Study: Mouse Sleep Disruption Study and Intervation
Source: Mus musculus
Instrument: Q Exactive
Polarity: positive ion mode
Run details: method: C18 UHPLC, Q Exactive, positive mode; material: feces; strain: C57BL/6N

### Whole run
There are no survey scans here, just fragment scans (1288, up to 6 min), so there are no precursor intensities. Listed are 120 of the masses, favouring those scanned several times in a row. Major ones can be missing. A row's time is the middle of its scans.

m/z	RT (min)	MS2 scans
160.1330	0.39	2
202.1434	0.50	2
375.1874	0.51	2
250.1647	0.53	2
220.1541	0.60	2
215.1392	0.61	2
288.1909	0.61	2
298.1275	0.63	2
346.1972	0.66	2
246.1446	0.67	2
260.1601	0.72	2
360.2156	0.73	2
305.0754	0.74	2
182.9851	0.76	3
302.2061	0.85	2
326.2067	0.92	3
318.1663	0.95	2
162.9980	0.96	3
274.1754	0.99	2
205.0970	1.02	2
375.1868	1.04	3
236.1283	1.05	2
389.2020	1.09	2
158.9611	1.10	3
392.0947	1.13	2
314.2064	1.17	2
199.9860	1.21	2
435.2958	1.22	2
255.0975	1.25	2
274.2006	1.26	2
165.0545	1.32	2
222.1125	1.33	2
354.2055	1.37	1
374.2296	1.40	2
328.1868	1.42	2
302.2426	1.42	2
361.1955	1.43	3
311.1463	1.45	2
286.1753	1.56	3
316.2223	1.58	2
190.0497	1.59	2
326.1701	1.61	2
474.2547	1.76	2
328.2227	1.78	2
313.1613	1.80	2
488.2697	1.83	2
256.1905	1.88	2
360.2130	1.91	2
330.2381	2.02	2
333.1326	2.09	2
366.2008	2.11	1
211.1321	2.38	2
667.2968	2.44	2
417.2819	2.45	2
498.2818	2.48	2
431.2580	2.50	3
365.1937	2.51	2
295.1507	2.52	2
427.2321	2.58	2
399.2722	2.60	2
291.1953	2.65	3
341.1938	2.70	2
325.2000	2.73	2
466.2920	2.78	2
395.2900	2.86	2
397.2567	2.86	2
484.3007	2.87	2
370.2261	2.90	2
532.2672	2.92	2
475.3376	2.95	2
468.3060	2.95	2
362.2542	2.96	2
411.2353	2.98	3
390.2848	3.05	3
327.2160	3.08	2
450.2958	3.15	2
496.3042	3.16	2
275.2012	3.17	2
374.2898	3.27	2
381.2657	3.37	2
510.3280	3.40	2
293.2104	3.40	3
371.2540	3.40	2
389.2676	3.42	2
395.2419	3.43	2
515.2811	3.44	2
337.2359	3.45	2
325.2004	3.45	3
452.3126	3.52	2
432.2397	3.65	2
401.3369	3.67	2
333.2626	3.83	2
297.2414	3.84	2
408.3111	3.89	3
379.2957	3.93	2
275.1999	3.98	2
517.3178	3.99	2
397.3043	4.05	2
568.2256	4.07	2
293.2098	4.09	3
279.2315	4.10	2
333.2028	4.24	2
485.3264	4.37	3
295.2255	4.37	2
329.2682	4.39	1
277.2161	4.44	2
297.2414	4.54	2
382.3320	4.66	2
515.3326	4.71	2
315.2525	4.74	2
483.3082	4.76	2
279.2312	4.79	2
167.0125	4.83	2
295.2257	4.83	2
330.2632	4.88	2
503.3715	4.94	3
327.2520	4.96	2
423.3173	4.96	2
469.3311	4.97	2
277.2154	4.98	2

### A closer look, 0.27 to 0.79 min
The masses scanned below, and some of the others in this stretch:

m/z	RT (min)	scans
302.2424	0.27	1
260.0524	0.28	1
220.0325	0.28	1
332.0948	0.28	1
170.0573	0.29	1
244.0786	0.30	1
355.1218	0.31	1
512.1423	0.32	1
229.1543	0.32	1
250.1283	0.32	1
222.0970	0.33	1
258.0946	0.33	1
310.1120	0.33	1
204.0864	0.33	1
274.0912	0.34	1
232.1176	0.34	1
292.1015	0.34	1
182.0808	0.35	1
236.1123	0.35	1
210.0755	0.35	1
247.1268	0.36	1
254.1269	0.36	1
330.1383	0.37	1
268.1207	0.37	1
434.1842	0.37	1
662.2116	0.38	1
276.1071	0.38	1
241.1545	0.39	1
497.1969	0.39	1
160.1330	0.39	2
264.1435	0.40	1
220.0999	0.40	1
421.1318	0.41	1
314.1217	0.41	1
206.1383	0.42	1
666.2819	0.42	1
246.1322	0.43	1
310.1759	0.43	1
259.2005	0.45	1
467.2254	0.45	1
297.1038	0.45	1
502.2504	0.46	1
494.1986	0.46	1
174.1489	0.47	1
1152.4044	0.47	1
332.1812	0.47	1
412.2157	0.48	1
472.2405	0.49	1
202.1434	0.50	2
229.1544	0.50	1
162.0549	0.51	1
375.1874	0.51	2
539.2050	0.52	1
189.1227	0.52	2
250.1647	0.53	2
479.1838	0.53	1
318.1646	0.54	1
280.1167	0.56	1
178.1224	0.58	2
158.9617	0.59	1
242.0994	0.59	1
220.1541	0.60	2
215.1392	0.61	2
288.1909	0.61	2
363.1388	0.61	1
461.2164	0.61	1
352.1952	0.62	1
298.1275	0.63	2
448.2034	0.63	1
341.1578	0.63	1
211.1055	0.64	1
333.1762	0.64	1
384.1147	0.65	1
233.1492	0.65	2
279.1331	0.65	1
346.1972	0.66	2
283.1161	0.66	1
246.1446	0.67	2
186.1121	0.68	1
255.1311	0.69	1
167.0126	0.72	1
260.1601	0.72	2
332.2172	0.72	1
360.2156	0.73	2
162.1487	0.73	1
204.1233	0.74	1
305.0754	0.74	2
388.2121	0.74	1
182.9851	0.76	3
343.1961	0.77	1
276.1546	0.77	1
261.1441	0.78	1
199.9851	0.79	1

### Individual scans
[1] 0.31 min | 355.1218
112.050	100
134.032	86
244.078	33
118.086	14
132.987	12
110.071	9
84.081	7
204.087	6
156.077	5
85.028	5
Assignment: Small ions: 118.086 C5H12NO2+, 85.028 C4H5O2+, 84.081 C5H10N+.

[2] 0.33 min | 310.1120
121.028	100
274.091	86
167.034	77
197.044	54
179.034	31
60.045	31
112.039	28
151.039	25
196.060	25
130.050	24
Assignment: N-acetylneuraminate, C11H19NO9, [M+H]+, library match (level 2). SMILES CC(O)=NC1C(O)CC(O)(C(=O)O)OC1C(O)C(O)CO Ambiguous: Aceneuramic acid (CC(=O)NC(C(O)CC(=O)C(=O)O)C(O)C(O)C(O)CO) fits too.
Annotated peaks: 60.045 = C2H6NO+; 112.039 = C5H6NO2+; 121.028 = C7H5O2+; 130.050 = C5H8NO3+; 151.039 = C8H7O3+; 167.034 = C8H7O4+; 179.034 = C9H7O4+; 196.060 = C9H10NO4+; 197.044 = C9H9O5+; 274.091 = C11H16NO7+ (2 H2O lost)

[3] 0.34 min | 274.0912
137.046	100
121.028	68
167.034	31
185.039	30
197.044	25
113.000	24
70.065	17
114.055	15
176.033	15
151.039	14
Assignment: Appears at about the same time as scan 2, and together they fit one molecule, C11H19NO9, as [M+H]+ there and [M+H-2H2O]+ here. That would make the ion C11H16NO7+.
Annotated peaks: 70.065 = C4H8N+; 114.055 = C5H8NO2+; 121.028 = C7H5O2+; 137.046 = C4H9O5+; 151.039 = C8H7O3+; 167.034 = C8H7O4+; 176.033 = C9H6NO3+; 197.044 = C9H9O5+ (C2H7NO2 lost)

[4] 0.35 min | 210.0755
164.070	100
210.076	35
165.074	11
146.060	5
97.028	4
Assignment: Likely formula C10H11NO4 ([M+H]+, ion C10H12NO4+). (p = 0.95).
Annotated peaks: 97.028 = C5H5O2+; 146.060 = C9H8NO+ (CH2O2 + H2O lost); 164.070 = C9H10NO2+ (CH2O2 lost); 210.076 = C10H12NO4+ precursor

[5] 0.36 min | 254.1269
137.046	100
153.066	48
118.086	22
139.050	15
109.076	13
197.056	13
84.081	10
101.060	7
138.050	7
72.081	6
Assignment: Small ions: 118.086 C5H12NO2+, 109.076 C6H9N2+, 84.081 C5H10N+, 72.081 C4H10N+.

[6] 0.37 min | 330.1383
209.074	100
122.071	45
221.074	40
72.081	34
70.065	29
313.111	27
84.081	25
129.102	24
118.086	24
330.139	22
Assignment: Best ion formula, uncertain: C16H20N5OS+. (p = 0.58).
Ranked candidates for C16H19N5OS [M+H]+: O=C(c1ccc(SCc2nc(C3CC3)n[nH]2)nc1)N1CCCC1 0.35; none of these 0.65
Annotated peaks: 70.065 = C4H8N+; 72.081 = C4H10N+; 84.081 = C5H10N+; 122.071 = C6H8N3+; 129.102 = C6H13N2O+; 209.074 = C10H13N2OS+; 221.074 = C11H13N2OS+; 313.111 = C16H17N4OS+ (NH3 lost); 330.139 = C16H20N5OS+ precursor

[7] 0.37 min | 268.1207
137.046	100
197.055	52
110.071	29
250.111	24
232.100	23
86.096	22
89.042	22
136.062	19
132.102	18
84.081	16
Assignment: Losses from the precursor: H2O to 250.111, 2 H2O to 232.100. Small ions: 86.096 C5H12N+, 84.081 C5H10N+. Often a marker: 86.096 (leucine or isoleucine immonium), 84.081 (lysine or pipecolate immonium); isomers are possible.

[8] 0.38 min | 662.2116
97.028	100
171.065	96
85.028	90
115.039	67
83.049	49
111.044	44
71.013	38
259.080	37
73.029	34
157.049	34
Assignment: Best ion formula, uncertain: C24H40NO20+. A better scan would help confirm this. (p = 0.89).
Annotated peaks: 71.013 = C3H3O2+; 73.029 = C3H5O2+; 83.049 = C5H7O+; 85.028 = C4H5O2+; 97.028 = C5H5O2+; 111.044 = C6H7O2+; 115.039 = C5H7O3+; 157.049 = C7H9O4+; 171.065 = C8H11O4+; 259.080 = C11H15O7+

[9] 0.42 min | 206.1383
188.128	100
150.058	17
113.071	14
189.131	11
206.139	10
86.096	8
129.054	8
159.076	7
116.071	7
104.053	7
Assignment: Likely formula C9H19NO4 ([M+H]+, ion C9H20NO4+). (p = 0.93).
Ranked candidates for C9H19NO4 [M+H]+: 1-butylpiperidine-2,3,4,5-tetrol, CCCCN1CC(O)C(O)C(O)C1O 0.13; none of these 0.87
Annotated peaks: 86.096 = C5H12N+; 116.071 = C5H10NO2+ (C4H10O2 lost); 129.054 = C6H9O3+; 188.128 = C9H18NO3+ (H2O lost); 206.139 = C9H20NO4+ precursor

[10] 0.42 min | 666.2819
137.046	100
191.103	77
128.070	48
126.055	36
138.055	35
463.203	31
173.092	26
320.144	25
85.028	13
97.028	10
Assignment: Likely formula C26H43N5O15 ([M+H]+, ion C26H44N5O15+). (p = 0.94).
Ranked candidates for C26H43N5O15 [M+H]+: CC(=O)NC1C(O)OC(CO)C(O)C1OC(C)C(=O)NC(C)C(=O)NC(CCC(=O)NC(CCCC(N)C(=O)O)C(=O)O)C(=O)O 0.53; CC(=O)NC(C=O)C(OC(C)C(=O)NC(C)C(=O)NC(CCC(=O)NC(CCCC(N)C(=O)O)C(=O)O)C(=O)O)C(O)C(O)CO 0.10; CC(=O)NC1C(O)OC(CO)C(OC(C)C(=O)NC(C)C(=O)NC(CCC(=O)NC(CCCC(N)C(=O)O)C(=O)O)C(=O)O)C1O 0.05; CC(=O)NC1C(O)OC(CO)C(O)C1OC(C)C(=O)NC(C)C(=O)NC(CCC(=O)O)C(=O)NC(CCCC(N)C(=O)O)C(=O)O 0.03; none of these 0.29
Annotated peaks: 85.028 = C4H5O2+; 97.028 = C5H5O2+; 126.055 = C6H8NO2+; 128.070 = C6H10NO2+; 138.055 = C7H8NO2+; 173.092 = C7H13N2O3+; 191.103 = C7H15N2O4+; 463.203 = C18H31N4O10+

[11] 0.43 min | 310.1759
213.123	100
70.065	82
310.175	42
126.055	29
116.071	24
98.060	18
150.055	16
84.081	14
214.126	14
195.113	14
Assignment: [M+H]+ of C15H23N3O4; probably Pro-Pro-Pro, O=C(O)C1CCCN1C(=O)C1CCCN1C(=O)C1CCCN1 or a near isomer. (p = 0.74). Likely class: Polypeptides.
Annotated peaks: 70.065 = C4H8N+; 84.081 = C5H10N+; 98.060 = C5H8NO+; 116.071 = C5H10NO2+; 126.055 = C6H8NO2+; 150.055 = C8H8NO2+; 195.113 = C10H15N2O2+; 213.123 = C10H17N2O3+ (C5H7NO lost); 310.175 = C15H24N3O4+ precursor

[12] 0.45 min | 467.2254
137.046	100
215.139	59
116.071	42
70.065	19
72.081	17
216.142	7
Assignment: Small ions: 116.071 C5H10NO2+, 72.081 C4H10N+, 70.065 C4H8N+. Often a marker: 70.065 (proline immonium); isomers are possible.

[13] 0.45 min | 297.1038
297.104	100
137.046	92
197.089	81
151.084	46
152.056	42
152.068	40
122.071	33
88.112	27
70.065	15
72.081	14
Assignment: Best ion formula, uncertain: C11H18N2NaO6+. (p = 0.70).
Annotated peaks: 70.065 = C4H8N+; 72.081 = C4H10N+; 88.112 = C5H14N+; 137.046 = C4H9O5+; 151.084 = C6H12N2NaO+; 152.056 = C4H10NO5+; 152.068 = C6H11NNaO2+; 197.089 = C7H14N2NaO3+; 297.104 = C11H18N2NaO6+ precursor

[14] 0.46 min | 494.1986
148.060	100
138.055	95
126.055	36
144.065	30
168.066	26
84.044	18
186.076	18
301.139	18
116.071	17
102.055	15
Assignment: [M+H]+ of C19H31N3O12; a weak lead is CC(=O)NC1C(O)OC(CO)C(O)C1OC(C)C(=O)NC(C)C(=O)NC(CCC(=O)O)C(=O)O or something close to it. (p = 0.59).
Annotated peaks: 84.044 = C4H6NO+; 102.055 = C4H8NO2+; 116.071 = C5H10NO2+; 126.055 = C6H8NO2+; 138.055 = C7H8NO2+; 144.065 = C6H10NO3+; 148.060 = C5H10NO4+; 168.066 = C8H10NO3+; 186.076 = C8H12NO4+; 301.139 = C13H21N2O6+

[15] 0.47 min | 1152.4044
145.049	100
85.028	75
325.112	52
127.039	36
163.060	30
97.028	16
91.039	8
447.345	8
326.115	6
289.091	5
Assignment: Small ions: 91.039 C3H7O3+, 85.028 C4H5O2+.

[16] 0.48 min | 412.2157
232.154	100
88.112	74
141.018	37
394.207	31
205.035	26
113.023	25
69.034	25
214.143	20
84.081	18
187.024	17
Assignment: Losses from the precursor: H2O to 394.207, C6H12O6 to 232.154, C12H20O10 to 88.112. Small ions: 113.023 C5H5O3+, 88.112 C5H14N+, 84.081 C5H10N+. Often a marker: 84.081 (lysine or pipecolate immonium); isomers are possible.

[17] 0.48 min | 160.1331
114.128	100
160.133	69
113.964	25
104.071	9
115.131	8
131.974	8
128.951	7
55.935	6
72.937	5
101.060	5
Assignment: Ion formula C8H18NO2+; adduct and structure open. (p = 1.00).
Annotated peaks: 101.060 = C5H9O2+ (C3H9N lost); 104.071 = C4H10NO2+ (C4H8 lost); 114.128 = C7H16N+ (CH2O2 lost); 160.133 = C8H18NO2+ precursor

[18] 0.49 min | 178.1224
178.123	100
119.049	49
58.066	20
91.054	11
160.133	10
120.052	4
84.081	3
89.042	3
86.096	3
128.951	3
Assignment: Ion formula C11H16NO+; adduct and structure open. (p = 1.00).
Ranked candidates for C11H16NO [M]+: (3-formylphenyl)methyl-trimethylazanium, C[N+](C)(C)Cc1cccc(C=O)c1 0.34; (2-formylphenyl)methyl-trimethylazanium, C[N+](C)(C)Cc1ccccc1C=O 0.27; trimethyl(phenacyl)azanium, C[N+](C)(C)CC(=O)c1ccccc1 0.16; (4-formylphenyl)methyl-trimethylazanium, C[N+](C)(C)Cc1ccc(C=O)cc1 0.04; none of these 0.19
Annotated peaks: 58.066 = C3H8N+; 84.081 = C5H10N+ (C6H6O lost); 86.096 = C5H12N+ (C6H4O lost); 91.054 = C7H7+ (C4H9NO lost); 119.049 = C8H7O+ (C3H9N lost); 178.123 = C11H16NO+ precursor

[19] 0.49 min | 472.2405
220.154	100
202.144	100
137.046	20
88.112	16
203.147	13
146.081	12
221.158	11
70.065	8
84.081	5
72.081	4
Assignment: Small ions: 146.081 C6H12NO3+, 88.112 C5H14N+, 84.081 C5H10N+, 70.065 C4H8N+.

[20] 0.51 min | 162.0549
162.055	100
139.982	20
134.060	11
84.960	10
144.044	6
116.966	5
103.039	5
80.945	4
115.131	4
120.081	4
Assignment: Likely formula C9H7NO2 ([M+H]+, ion C9H8NO2+).

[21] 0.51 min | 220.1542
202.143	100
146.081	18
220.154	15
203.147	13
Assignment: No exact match. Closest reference: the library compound, CCCC(C)NC(C=O)C(O)C(O)C(O)CO ([M+H]+ 250.1649), shifted by -30.0106 (-CH2O). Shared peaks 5, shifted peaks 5. That gives C10H21NO4 ([M+H]+). Treat the relationship as a lead only.
Annotated peaks: 202.143 = C10H20NO3+ (H2O lost); 220.154 = C10H22NO4+ precursor

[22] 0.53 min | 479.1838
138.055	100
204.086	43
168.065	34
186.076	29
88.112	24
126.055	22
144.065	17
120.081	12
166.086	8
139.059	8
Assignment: [M+H-H2O]+ of C19H32N2O13; probably (NAG)(NAM)-None, CC(=O)NC1C(OC2C(CO)OC(O)C(NC(C)=O)C2OC(C)C(=O)O)OC(CO)C(O)C1O or a near isomer. (p = 0.79).
Ranked candidates: (NAG)(NAM)-None, CC(=O)NC1C(OC2C(CO)OC(O)C(NC(C)=O)C2OC(C)C(=O)O)OC(CO)C(O)C1O as [M+H-H2O]+ 0.47; (NAG)(anNAM)-None, CC(=O)NC1C(OC2C3COC(O3)C(NC(C)=O)C2OC(C)C(=O)O)OC(CO)C(O)C1O as [M+H]+ 0.07; beta-MurNAc-(1->4)-GlcpNAc, CC(=O)NC1C(O)OC(CO)C(OC2OC(CO)C(O)C(OC(C)C(=O)O)C2NC(C)=O)C1O as [M+H-H2O]+ 0.07; CC(=O)NC1C(OC(=O)C(C)OC2C(O)C(CO)OC(O)C2NC(C)=O)OC(CO)C(O)C1O as [M+H-H2O]+ 0.03; none of these 0.36
Annotated peaks: 88.112 = C5H14N+; 120.081 = C8H10N+; 126.055 = C6H8NO2+; 138.055 = C7H8NO2+; 144.065 = C6H10NO3+; 166.086 = C9H12NO2+; 168.065 = C8H10NO3+; 186.076 = C8H12NO4+; 204.086 = C8H14NO5+

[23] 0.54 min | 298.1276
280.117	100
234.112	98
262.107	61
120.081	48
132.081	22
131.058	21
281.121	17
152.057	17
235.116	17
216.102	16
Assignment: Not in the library, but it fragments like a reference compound (O=CC(NC(Cc1ccccc1)C(=O)O)C(O)C(O)C(O)CO) offset by -30.0106 = -CH2O. (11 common, 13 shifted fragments) So [M+H]+ of C14H19NO6. The link is tentative.
Annotated peaks: 120.081 = C8H10N+; 132.081 = C9H10N+; 216.102 = C13H14NO2+; 234.112 = C13H16NO3+ (CH2O2 + H2O lost); 262.107 = C14H16NO4+ (2 H2O lost); 280.117 = C14H18NO5+ (H2O lost)

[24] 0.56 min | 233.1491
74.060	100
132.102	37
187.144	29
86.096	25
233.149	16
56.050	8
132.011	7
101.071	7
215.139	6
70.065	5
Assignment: Likely formula C10H20N2O4 ([M+H]+, ion C10H21N2O4+). (p = 0.97).
Annotated peaks: 56.050 = C3H6N+; 70.065 = C4H8N+; 74.060 = C3H8NO+; 86.096 = C5H12N+; 101.071 = C4H9N2O+; 132.102 = C6H14NO2+; 187.144 = C9H19N2O2+ (CH2O2 lost); 215.139 = C10H19N2O3+ (H2O lost); 233.149 = C10H21N2O4+ precursor

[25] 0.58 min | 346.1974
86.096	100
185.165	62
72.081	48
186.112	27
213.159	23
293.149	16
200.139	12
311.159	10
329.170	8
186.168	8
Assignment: Likely formula C15H27N3O6 ([M+H]+, ion C15H28N3O6+). (p = 0.99).
Ranked candidates for C15H27N3O6 [M+H]+: Val-Leu-Asp, CC(C)CC(NC(=O)C(N)C(C)C)C(=O)NC(CC(=O)O)C(=O)O 0.07; Val-Ile-Asp, CCC(C)C(NC(=O)C(N)C(C)C)C(=O)NC(CC(=O)O)C(=O)O 0.04; none of these 0.89
Annotated peaks: 72.081 = C4H10N+; 86.096 = C5H12N+; 185.165 = C10H21N2O+; 186.112 = C9H16NO3+; 200.139 = C9H18N3O2+; 213.159 = C11H21N2O2+; 293.149 = C15H21N2O4+ (2 H2O + NH3 lost); 311.159 = C15H23N2O5+ (H2O + NH3 lost); 329.170 = C15H25N2O6+ (NH3 lost)

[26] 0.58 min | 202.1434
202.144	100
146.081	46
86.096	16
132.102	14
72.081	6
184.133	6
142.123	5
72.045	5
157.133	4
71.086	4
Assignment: Ion formula C10H20NO3+; adduct and structure open. (p = 1.00).
Annotated peaks: 71.086 = C5H11+; 72.045 = C3H6NO+; 72.081 = C4H10N+; 86.096 = C5H12N+; 132.102 = C6H14NO2+ (C4H6O lost); 142.123 = C8H16NO+ (C2H4O2 lost); 146.081 = C6H12NO3+ (C4H8 lost); 184.133 = C10H18NO2+ (H2O lost); 202.144 = C10H20NO3+ precursor

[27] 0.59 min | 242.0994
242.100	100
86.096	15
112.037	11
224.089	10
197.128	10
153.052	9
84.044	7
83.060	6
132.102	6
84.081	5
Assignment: Tentatively pantothenic acid, CC(C)(CO)C(O)C(=O)NCCC(=O)O (C9H17NO5, [M+Na]+). (p = 0.58).
Ranked candidates for C9H17NO5 [M+Na]+: pantothenic acid, CC(C)(CO)C(O)C(=O)NCCC(=O)O 0.58; none of these 0.42
Annotated peaks: 84.044 = C4H6NO+; 84.081 = C5H10N+; 86.096 = C5H12N+; 112.037 = C3H7NNaO2+; 132.102 = C6H14NO2+; 153.052 = C6H10NaO3+ (C3H7NO2 lost); 224.089 = C9H15NNaO4+ (H2O lost); 242.100 = C9H17NNaO5+ precursor

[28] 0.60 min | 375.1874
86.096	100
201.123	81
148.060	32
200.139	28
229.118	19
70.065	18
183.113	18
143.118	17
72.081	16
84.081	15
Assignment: Likely formula C15H26N4O7 ([M+H]+, ion C15H27N4O7+). (p = 0.94).
Annotated peaks: 70.065 = C4H8N+; 72.081 = C4H10N+; 84.081 = C5H10N+; 86.096 = C5H12N+; 143.118 = C7H15N2O+; 148.060 = C5H10NO4+; 183.113 = C9H15N2O2+; 200.139 = C9H18N3O2+; 201.123 = C9H17N2O3+; 229.118 = C10H17N2O4+

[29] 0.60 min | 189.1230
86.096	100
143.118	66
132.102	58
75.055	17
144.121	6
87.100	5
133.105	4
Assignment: Likely formula C8H16N2O3 ([M+H]+, ion C8H17N2O3+). (p = 0.97).
Ranked candidates for C8H16N2O3 [M+H]+: Gly-Ile, CCC(C)C(NC(=O)CN)C(=O)O 0.15; Gly-Leu, CC(C)CC(NC(=O)CN)C(=O)O 0.12; none of these 0.73
Annotated peaks: 75.055 = C2H7N2O+; 86.096 = C5H12N+; 132.102 = C6H14NO2+ (C2H3NO lost); 143.118 = C7H15N2O+ (CH2O2 lost)

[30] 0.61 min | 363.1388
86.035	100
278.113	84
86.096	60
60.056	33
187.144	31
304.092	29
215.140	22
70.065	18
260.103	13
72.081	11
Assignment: Small ions: 86.096 C5H12N+, 72.081 C4H10N+, 70.065 C4H8N+. Often a marker: 86.096 (leucine or isoleucine immonium), 70.065 (proline immonium); isomers are possible. Tentative formulas, best first: C14H23N2O9+, score 0.33.

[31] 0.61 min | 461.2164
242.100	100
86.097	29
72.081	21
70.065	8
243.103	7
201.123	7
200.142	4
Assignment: Small ions: 86.097 C5H12N+, 72.081 C4H10N+, 70.065 C4H8N+. Often a marker: 86.097 (leucine or isoleucine immonium); isomers are possible.

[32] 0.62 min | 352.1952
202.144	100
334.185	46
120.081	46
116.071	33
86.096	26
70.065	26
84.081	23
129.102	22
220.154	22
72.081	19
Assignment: Likely formula C15H29NO8 ([M+H]+, ion C15H30NO8+). (p = 0.96).
Annotated peaks: 70.065 = C4H8N+; 72.081 = C4H10N+; 84.081 = C5H10N+; 86.096 = C5H12N+; 116.071 = C5H10NO2+; 120.081 = C8H10N+; 202.144 = C10H20NO3+; 220.154 = C10H22NO4+; 334.185 = C15H28NO7+ (H2O lost)

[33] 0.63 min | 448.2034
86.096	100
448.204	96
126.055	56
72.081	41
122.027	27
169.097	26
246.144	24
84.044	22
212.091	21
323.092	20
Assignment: Small ions: 86.096 C5H12N+, 84.044 C4H6NO+, 72.081 C4H10N+. Often a marker: 86.096 (leucine or isoleucine immonium), 84.044 (glutamate or glutamine fragment); isomers are possible.

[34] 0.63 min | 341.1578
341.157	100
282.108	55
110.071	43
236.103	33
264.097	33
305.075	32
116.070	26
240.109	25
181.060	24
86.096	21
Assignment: Small ions: 116.070 C5H10NO2+, 86.096 C5H12N+. Often a marker: 86.096 (leucine or isoleucine immonium); isomers are possible.

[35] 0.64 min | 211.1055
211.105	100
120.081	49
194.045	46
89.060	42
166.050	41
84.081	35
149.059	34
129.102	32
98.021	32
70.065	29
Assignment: Likely formula C8H16N2O3 ([M+Na]+, ion C8H16N2NaO3+). (p = 0.89). Likely class: Carboxylic acids and derivatives.
Annotated peaks: 70.065 = C4H8N+; 84.081 = C5H10N+; 89.060 = C4H9O2+; 98.021 = C2H5NNaO2+; 120.081 = C8H10N+; 129.102 = C6H13N2O+ (C2H3NaO2 lost); 211.105 = C8H16N2NaO3+ precursor

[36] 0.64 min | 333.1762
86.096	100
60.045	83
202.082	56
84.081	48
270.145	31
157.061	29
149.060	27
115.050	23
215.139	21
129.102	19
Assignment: [M+H]+ of C13H24N4O6; a weak lead is Leu-Asn-Ser, CC(C)CC(N)C(=O)NC(CC(N)=O)C(=O)NC(CO)C(=O)O or something close to it. (p = 0.51).
Annotated peaks: 60.045 = C2H6NO+; 84.081 = C5H10N+; 86.096 = C5H12N+; 115.050 = C4H7N2O2+; 129.102 = C6H13N2O+; 149.060 = C9H9O2+; 157.061 = C6H9N2O3+; 202.082 = C7H12N3O4+; 215.139 = C10H19N2O3+; 270.145 = C12H20N3O4+ (CH5NO2 lost)

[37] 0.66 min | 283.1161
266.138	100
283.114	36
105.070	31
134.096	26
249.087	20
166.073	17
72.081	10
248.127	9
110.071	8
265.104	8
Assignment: Best ion formula, uncertain: C12H20NaO6+. This ion alone may not settle the call. Much of the strong signal is not assigned to this ion.

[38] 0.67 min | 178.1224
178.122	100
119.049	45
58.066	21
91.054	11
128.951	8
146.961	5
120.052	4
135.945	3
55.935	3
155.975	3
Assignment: [M]+ of C11H16NO, probably trimethyl(phenacyl)azanium, C[N+](C)(C)CC(=O)c1ccccc1. (p = 0.75).
Ranked candidates for C11H16NO [M]+: trimethyl(phenacyl)azanium, C[N+](C)(C)CC(=O)c1ccccc1 0.75; none of these 0.25
Annotated peaks: 58.066 = C3H8N+ dimethyliminium; 91.054 = C7H7+ (C4H9NO lost); 119.049 = C8H7O+ (C3H9N lost); 178.122 = C11H16NO+ precursor

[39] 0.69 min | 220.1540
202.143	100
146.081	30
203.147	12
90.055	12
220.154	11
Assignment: Likely formula C10H21NO4 ([M+H]+, ion C10H22NO4+). (p = 0.97).
Annotated peaks: 90.055 = C3H8NO2+; 146.081 = C6H12NO3+ (C4H10O lost); 202.143 = C10H20NO3+ (H2O lost); 220.154 = C10H22NO4+ precursor

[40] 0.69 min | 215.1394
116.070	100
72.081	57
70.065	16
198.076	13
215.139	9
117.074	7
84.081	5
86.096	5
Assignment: Comes out with scan 24, and the two masses fit one molecule, C10H20N2O4, as [M+H]+ there and [M+H-H2O]+ here. Going by this scan only: Neutral formula C10H18N2O3 ([M+H]+); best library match Valylproline, SMILES C1CC(C(=O)O)N(C(=O)C(N)C(C)C)C1. Regioisomers cannot be ruled out by MS2.
Annotated peaks: 70.065 = C4H8N+ pyrrolinium (proline/pyrrolidine immonium); 72.081 = C4H10N+ valine immonium; 84.081 = C5H10N+; 86.096 = C5H12N+; 116.070 = C5H10NO2+ (C5H9NO lost); 215.139 = C10H19N2O3+ precursor

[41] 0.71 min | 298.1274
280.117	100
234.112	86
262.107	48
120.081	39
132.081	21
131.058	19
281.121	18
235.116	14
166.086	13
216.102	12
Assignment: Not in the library, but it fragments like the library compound (O=CC(NC(Cc1ccccc1)C(=O)O)C(O)C(O)C(O)CO) offset by -30.0106 = -CH2O. 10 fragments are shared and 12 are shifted. Likely C14H19NO6, observed as [M+H]+. The scaffold is a hypothesis.
Annotated peaks: 120.081 = C8H10N+; 132.081 = C9H10N+; 166.086 = C9H12NO2+; 216.102 = C13H14NO2+; 234.112 = C13H16NO3+ (CH2O2 + H2O lost); 262.107 = C14H16NO4+ (2 H2O lost); 280.117 = C14H18NO5+ (H2O lost)

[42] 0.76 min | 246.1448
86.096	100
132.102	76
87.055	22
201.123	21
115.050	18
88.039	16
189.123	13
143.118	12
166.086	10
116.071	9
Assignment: Level 3: related to the [M+H]+ ion of aspartylleucine, CC(C)CC(NC(=O)C(N)CC(=O)O)C(=O)O, with +HN -O (-0.9840 Da). (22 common, 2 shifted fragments) That gives C10H19N3O4 ([M+H]+). Most simply O replaced by NH (such as acid to amide), position undetermined. The link is tentative.
Annotated peaks: 86.096 = C5H12N+; 87.055 = C3H7N2O+; 88.039 = C3H6NO2+; 115.050 = C4H7N2O2+; 116.071 = C5H10NO2+; 132.102 = C6H14NO2+; 143.118 = C7H15N2O+; 166.086 = C9H12NO2+; 189.123 = C8H17N2O3+ (C2H3NO lost); 201.123 = C9H17N2O3+ (CH3NO lost)

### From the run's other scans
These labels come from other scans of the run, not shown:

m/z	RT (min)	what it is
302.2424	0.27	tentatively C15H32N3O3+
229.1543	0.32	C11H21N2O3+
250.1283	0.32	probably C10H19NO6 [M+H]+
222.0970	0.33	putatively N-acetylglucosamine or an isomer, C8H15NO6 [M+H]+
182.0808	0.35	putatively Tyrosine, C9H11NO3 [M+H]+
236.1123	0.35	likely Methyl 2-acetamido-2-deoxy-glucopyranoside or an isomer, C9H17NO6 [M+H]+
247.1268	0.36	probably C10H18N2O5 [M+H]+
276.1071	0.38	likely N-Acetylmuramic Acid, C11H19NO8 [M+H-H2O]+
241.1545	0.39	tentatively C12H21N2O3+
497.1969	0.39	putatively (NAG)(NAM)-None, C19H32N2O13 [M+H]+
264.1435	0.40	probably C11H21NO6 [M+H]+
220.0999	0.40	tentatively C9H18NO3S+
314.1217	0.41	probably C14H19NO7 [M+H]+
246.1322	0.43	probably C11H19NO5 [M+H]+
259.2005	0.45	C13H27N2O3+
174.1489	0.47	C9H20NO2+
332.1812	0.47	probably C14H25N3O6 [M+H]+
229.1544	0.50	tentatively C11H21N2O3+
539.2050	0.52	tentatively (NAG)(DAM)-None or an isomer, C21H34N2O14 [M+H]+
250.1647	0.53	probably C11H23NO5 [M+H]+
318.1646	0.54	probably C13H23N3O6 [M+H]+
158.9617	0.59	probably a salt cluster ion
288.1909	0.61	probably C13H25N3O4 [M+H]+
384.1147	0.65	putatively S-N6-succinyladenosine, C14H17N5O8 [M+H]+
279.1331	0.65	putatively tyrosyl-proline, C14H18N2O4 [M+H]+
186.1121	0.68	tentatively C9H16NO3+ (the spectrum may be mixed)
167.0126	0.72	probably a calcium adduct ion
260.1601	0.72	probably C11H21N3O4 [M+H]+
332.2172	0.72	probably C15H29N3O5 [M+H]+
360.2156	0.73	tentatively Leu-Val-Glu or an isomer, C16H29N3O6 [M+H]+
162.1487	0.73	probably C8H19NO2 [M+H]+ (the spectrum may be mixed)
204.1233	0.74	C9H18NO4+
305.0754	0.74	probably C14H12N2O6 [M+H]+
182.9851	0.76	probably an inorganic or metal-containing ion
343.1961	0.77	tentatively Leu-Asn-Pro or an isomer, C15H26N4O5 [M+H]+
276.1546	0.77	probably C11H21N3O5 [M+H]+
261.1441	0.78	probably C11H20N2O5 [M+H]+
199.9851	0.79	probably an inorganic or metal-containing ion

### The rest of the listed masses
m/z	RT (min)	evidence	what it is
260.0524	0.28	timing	probably [M+K]+ of the molecule that gives 222.0970 (putatively N-acetylglucosamine or an isomer)
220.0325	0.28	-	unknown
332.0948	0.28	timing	probably [M+Na]+ of the molecule that gives 310.1120 (putatively N-acetylneuraminate or an isomer)
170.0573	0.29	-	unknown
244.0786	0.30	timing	probably [M+Na]+ of the molecule that gives 222.0970 (putatively N-acetylglucosamine or an isomer)
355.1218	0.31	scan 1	unknown
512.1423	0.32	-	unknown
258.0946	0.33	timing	probably [M+Na]+ of the molecule that gives 236.1123 (likely Methyl 2-acetamido-2-deoxy-glucopyranoside or an isomer)
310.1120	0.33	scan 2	putatively N-acetylneuraminate or an isomer, C11H19NO9 [M+H]+
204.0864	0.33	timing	probably [M+H-H2O]+ of the molecule that gives 222.0970 (putatively N-acetylglucosamine or an isomer)
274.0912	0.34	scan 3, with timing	probably [M+H-2H2O]+ of the molecule that gives 310.1120 (putatively N-acetylneuraminate or an isomer)
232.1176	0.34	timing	probably [M+H-H2O]+ of the molecule that gives 250.1283 (C10H19NO6)
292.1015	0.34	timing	probably [M+H-H2O]+ of the molecule that gives 310.1120 (putatively N-acetylneuraminate or an isomer)
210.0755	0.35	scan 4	probably C10H11NO4 [M+H]+
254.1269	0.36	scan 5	unknown
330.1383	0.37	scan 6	tentatively C16H20N5OS+
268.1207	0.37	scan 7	unknown
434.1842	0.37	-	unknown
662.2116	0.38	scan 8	tentatively C24H40NO20+
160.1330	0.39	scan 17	C8H18NO2+
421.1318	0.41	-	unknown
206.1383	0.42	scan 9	probably C9H19NO4 [M+H]+
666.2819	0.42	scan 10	probably C26H43N5O15 [M+H]+
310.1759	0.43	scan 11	likely Pro-Pro-Pro or an isomer, C15H23N3O4 [M+H]+
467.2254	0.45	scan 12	unknown
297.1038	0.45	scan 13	tentatively C11H18N2NaO6+
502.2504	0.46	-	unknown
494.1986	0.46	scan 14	tentatively CC(=O)NC1C(O)OC(CO)C(O)C1OC(C)C(=O)NC(C)C(=O)NC(CCC(=O)O)C(=O)O or an isomer, C19H31N3O12 [M+H]+
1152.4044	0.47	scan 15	unknown
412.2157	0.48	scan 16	unknown
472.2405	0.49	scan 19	unknown
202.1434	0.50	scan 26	C10H20NO3+
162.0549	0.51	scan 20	probably C9H7NO2 [M+H]+
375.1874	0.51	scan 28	probably C15H26N4O7 [M+H]+
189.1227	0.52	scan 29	probably C8H16N2O3 [M+H]+
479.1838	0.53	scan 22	likely (NAG)(NAM)-None or an isomer, C19H32N2O13 [M+H-H2O]+
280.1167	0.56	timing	probably [M+H-H2O]+ of the molecule that gives 298.1275 (C14H19NO6)
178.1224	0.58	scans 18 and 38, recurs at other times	likely trimethyl(phenacyl)azanium, C11H16NO [M]+ (perhaps background, or a peak's tail)
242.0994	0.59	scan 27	tentatively pantothenic acid, C9H17NO5 [M+Na]+
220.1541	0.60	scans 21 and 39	probably C10H21NO4 [M+H]+
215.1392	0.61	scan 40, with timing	putatively Valylproline, C10H18N2O3 [M+H]+, though it may just be [M+H-H2O]+ of the molecule that gives 233.1492 (C10H20N2O4)
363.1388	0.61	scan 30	unknown
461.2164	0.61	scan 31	unknown
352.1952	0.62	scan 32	probably C15H29NO8 [M+H]+
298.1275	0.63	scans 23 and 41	probably C14H19NO6 [M+H]+
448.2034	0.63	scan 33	unknown
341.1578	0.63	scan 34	unknown
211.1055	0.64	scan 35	probably C8H16N2O3 [M+Na]+
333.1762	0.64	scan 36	tentatively Leu-Asn-Ser or an isomer, C13H24N4O6 [M+H]+
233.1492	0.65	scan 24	probably C10H20N2O4 [M+H]+
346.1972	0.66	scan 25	probably C15H27N3O6 [M+H]+
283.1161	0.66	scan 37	tentatively C12H20NaO6+ (the spectrum may be mixed)
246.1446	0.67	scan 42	probably C10H19N3O4 [M+H]+
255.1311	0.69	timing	probably [M+Na]+ of the molecule that gives 233.1492 (C10H20N2O4)
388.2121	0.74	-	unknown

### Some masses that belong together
- At 0.32 min, 2 masses probably come from one molecule, C10H19NO6: 250.1283 [M+H]+ and 232.1176 [M+H-H2O]+.
- At 0.33 min, 4 masses probably come from one molecule, putatively N-acetylglucosamine or an isomer (C8H15NO6): 222.0970 [M+H]+, 244.0786 [M+Na]+, 260.0524 [M+K]+ and 204.0864 [M+H-H2O]+.
- At 0.33 min, 4 masses probably come from one molecule, putatively N-acetylneuraminate or an isomer (C11H19NO9): 310.1120 [M+H]+, 332.0948 [M+Na]+, 292.1015 [M+H-H2O]+ and 274.0912 [M+H-2H2O]+.
- At 0.35 min, 2 masses probably come from one molecule, likely Methyl 2-acetamido-2-deoxy-glucopyranoside or an isomer (C9H17NO6): 236.1123 [M+H]+ and 258.0946 [M+Na]+.
- At 0.63 min, 2 masses probably come from one molecule, C14H19NO6: 298.1275 [M+H]+ and 280.1167 [M+H-H2O]+.
- At 0.65 min, 2 masses probably come from one molecule, C10H20N2O4: 233.1492 [M+H]+ and 255.1311 [M+Na]+.